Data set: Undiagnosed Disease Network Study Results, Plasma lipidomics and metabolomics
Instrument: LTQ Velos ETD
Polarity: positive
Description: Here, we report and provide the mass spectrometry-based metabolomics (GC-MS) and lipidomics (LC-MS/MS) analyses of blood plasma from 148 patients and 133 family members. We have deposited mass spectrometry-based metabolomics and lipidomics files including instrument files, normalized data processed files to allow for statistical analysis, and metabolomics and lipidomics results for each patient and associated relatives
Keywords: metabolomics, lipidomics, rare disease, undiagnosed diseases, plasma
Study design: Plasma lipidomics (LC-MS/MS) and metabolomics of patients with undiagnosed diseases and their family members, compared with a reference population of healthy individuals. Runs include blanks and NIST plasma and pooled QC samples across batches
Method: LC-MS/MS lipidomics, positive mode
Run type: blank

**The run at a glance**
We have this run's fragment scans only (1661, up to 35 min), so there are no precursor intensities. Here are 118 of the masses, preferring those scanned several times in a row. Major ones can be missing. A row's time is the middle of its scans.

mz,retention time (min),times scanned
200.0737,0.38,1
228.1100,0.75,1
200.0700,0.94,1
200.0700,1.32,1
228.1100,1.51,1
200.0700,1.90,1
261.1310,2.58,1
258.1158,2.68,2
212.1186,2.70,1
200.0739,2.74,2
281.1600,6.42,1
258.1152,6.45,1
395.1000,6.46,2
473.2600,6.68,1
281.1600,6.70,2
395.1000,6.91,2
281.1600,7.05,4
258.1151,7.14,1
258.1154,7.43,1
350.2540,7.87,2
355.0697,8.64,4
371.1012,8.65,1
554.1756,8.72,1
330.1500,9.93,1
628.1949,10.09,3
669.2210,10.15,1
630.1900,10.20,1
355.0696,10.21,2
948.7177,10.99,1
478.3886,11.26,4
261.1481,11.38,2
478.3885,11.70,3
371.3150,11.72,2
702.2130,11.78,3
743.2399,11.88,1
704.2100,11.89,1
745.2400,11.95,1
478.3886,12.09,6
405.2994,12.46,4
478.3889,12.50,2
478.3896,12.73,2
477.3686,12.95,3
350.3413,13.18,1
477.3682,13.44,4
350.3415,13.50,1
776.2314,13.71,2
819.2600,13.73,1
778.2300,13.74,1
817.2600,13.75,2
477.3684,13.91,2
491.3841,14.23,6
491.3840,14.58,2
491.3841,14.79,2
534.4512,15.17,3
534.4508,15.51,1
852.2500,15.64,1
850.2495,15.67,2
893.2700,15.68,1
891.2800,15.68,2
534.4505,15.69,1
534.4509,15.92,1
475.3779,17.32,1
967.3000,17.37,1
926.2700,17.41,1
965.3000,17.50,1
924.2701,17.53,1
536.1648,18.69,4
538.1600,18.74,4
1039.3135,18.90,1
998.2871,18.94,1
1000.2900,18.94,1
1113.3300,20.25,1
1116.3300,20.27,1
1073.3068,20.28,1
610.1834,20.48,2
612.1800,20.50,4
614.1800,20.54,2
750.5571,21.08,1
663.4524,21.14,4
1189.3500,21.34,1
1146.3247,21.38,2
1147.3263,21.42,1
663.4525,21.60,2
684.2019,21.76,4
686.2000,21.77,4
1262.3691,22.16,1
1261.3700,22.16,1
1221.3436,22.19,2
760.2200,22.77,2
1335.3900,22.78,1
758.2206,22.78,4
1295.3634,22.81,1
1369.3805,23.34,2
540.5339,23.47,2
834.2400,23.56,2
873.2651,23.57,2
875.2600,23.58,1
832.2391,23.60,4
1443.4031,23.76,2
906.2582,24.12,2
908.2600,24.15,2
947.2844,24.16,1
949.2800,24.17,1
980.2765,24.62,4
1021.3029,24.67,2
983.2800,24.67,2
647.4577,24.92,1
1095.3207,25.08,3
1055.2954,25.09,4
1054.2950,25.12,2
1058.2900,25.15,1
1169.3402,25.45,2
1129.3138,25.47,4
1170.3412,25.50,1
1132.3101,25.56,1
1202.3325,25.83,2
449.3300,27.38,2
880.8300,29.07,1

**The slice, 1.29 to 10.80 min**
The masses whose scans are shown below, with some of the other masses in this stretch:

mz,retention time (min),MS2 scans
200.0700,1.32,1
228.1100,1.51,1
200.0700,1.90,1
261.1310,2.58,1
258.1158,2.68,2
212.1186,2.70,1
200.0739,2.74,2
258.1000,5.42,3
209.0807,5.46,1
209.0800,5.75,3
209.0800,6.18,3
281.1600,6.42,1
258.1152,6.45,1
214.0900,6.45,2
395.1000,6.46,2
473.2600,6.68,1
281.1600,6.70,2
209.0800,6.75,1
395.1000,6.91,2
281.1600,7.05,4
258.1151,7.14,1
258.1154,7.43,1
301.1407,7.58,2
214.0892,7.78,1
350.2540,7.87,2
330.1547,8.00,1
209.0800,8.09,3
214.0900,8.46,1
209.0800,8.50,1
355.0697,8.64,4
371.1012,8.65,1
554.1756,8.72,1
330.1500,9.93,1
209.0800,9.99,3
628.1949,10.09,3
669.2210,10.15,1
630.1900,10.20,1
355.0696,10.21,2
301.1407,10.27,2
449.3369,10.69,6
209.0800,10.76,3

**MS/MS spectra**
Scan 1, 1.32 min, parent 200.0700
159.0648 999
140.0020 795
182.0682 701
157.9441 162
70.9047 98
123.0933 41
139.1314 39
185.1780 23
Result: Ion formula probably C12H10NO2+. Some main peaks are unassigned, so the spectrum may be mixed.

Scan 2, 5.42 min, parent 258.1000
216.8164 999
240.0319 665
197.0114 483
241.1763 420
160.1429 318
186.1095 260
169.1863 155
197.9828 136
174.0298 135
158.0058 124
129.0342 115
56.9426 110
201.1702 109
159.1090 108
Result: No annotation.

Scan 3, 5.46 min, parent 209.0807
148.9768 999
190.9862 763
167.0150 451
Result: Ion formula probably C11H13O4+. This scan alone may not settle the call. Some main peaks are unassigned, so the spectrum may be mixed.

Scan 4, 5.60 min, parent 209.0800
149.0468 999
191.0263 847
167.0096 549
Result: Ion formula probably C11H13O4+. This scan alone may not settle the call. Some main peaks are unassigned, so the spectrum may be mixed.

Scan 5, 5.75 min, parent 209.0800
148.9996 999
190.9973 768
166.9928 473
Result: Ion formula probably C11H13O4+. Some main peaks are unassigned, so the spectrum may be mixed.

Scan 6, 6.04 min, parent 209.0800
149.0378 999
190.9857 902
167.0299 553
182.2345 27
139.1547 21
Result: Ion formula probably C11H13O4+. This scan alone may not settle the call. Some main peaks are unassigned, so the spectrum may be mixed.

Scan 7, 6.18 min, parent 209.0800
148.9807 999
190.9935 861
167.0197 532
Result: Ion formula probably C11H13O4+. This scan alone may not settle the call. Some main peaks are unassigned, so the spectrum may be mixed.

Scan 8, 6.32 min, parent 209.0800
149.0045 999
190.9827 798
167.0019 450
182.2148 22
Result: Probably not a sample metabolite as such: calcium adduct ion, CaC5H17N2O4+. This scan alone may not settle the call.

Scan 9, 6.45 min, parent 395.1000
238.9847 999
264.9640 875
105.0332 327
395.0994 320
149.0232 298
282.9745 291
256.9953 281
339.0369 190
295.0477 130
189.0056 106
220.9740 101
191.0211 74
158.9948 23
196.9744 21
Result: Tentative formulas, best first: C15H23O10S+ 0.19. Mass differences fit C4H8 to 339.0369.

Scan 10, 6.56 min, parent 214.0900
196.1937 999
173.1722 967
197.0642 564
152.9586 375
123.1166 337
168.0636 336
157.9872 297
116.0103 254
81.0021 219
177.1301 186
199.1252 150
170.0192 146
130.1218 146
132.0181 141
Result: Mass differences fit NH3 to 197.0642. Small ions: 123.1166 C9H15+.

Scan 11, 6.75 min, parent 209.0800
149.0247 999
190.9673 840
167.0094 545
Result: Probably not a sample metabolite as such: calcium adduct ion, CaC5H17N2O4+. This scan alone may not settle the call.

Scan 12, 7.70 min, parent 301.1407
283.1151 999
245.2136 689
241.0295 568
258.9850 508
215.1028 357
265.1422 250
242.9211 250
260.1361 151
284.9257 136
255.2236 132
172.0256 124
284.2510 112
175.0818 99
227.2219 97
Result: Composition C16H22NaO4+; not identified further. Another ion of the same compound would help confirm this.

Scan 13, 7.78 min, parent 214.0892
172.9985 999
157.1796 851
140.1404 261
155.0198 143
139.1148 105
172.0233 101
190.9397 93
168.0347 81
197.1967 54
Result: Ion formula probably C10H16NO2S+. Some main peaks are unassigned, so the spectrum may be mixed.

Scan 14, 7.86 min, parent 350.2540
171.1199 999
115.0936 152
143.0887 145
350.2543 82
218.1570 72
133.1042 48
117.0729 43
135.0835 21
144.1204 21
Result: Tentative formulas, best first: C18H40NOS2+ 0.10.

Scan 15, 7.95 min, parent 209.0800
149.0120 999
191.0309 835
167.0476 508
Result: Ion formula probably C11H13O4+. This scan alone may not settle the call. Some main peaks are unassigned, so the spectrum may be mixed.

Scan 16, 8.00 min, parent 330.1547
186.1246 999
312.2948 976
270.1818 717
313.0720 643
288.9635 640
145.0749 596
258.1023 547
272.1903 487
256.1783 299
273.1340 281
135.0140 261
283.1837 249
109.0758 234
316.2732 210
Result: Small ions: 109.0758 C6H9N2+.

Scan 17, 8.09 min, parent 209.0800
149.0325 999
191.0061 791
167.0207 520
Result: Ion formula probably C11H13O4+. This scan alone may not settle the call. Some main peaks are unassigned, so the spectrum may be mixed.

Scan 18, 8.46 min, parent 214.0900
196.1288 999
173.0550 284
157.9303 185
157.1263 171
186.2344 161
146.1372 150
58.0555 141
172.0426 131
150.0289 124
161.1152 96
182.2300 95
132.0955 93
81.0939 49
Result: Mass differences fit C3H6 to 172.0426.

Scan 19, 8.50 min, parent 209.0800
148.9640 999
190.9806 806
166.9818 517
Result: Reads as inorganic or metal-containing ion.

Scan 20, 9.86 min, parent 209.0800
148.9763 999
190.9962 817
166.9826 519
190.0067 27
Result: Ion formula probably C11H13O4+. This scan alone may not settle the call. Some main peaks are unassigned, so the spectrum may be mixed.

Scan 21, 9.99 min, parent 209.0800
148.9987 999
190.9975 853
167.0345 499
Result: Ion formula probably C11H13O4+. This scan alone may not settle the call. Some main peaks are unassigned, so the spectrum may be mixed.

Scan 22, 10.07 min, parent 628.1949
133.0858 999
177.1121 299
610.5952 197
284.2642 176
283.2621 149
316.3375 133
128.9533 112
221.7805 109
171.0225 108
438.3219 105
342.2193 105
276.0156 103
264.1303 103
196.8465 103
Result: Reads as siloxane background ion. This scan alone may not settle the call.

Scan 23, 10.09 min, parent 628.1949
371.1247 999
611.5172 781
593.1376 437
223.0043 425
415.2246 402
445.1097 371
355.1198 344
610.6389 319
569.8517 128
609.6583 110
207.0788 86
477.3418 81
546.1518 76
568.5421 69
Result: Reads as siloxane background ion. This scan alone may not settle the call.

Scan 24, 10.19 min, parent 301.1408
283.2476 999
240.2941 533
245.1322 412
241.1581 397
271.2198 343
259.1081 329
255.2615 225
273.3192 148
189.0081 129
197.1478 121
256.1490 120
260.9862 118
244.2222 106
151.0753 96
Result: Composition C16H22NaO4+; not identified further. Another ion of the same compound would help confirm this.

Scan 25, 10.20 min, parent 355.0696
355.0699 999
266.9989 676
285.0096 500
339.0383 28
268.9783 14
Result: Reads as siloxane background ion.

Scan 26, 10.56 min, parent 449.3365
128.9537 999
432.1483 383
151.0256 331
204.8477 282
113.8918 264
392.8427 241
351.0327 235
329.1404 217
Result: Ion formula probably C26H45N2O4+. This scan alone may not settle the call.

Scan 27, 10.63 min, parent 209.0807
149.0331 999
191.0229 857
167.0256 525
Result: Ion formula probably C11H13O4+. This scan alone may not settle the call. Some main peaks are unassigned, so the spectrum may be mixed.

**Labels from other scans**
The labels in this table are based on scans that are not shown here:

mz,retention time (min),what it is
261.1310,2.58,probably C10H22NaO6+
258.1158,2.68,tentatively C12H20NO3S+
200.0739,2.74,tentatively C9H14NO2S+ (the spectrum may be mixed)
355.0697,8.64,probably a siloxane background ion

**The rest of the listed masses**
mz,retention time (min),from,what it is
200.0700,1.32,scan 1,tentatively C12H10NO2+ (the spectrum may be mixed)
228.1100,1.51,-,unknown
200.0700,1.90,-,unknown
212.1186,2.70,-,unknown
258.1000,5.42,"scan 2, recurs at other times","unknown (perhaps background, or a peak's tail)"
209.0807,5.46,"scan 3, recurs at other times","tentatively C11H13O4+ (the spectrum may be mixed) (perhaps background, or a peak's tail)"
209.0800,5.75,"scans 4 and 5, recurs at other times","tentatively C11H13O4+ (the spectrum may be mixed) (perhaps background, or a peak's tail)"
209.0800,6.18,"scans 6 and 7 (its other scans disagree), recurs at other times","tentatively C11H13O4+ (the spectrum may be mixed) (perhaps background, or a peak's tail)"
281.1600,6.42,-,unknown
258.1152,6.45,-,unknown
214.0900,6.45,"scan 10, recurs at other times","unknown (perhaps background, or a peak's tail)"
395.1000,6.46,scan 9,unknown
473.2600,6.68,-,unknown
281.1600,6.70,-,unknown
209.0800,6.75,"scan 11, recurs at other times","probably a calcium adduct ion (perhaps background, or a peak's tail)"
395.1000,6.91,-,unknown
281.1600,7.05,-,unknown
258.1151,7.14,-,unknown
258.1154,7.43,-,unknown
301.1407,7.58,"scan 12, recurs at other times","probably C16H22NaO4+ (perhaps background, or a peak's tail)"
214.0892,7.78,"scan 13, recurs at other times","tentatively C10H16NO2S+ (the spectrum may be mixed) (perhaps background, or a peak's tail)"
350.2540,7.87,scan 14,unknown
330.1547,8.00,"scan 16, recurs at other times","unknown (perhaps background, or a peak's tail)"
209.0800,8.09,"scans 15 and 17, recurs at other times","tentatively C11H13O4+ (the spectrum may be mixed) (perhaps background, or a peak's tail)"
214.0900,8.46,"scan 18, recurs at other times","unknown (perhaps background, or a peak's tail)"
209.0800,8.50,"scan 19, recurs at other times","probably an inorganic or metal-containing ion (perhaps background, or a peak's tail)"
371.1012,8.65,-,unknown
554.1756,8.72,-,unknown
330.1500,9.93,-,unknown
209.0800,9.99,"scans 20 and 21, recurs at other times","tentatively C11H13O4+ (the spectrum may be mixed) (perhaps background, or a peak's tail)"
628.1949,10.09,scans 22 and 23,probably a siloxane background ion
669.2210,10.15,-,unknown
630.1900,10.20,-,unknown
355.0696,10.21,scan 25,probably a siloxane background ion
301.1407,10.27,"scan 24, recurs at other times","probably C16H22NaO4+ (perhaps background, or a peak's tail)"
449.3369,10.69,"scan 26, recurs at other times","tentatively C26H45N2O4+ (perhaps background, or a peak's tail)"
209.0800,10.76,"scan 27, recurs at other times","tentatively C11H13O4+ (the spectrum may be mixed) (perhaps background, or a peak's tail)"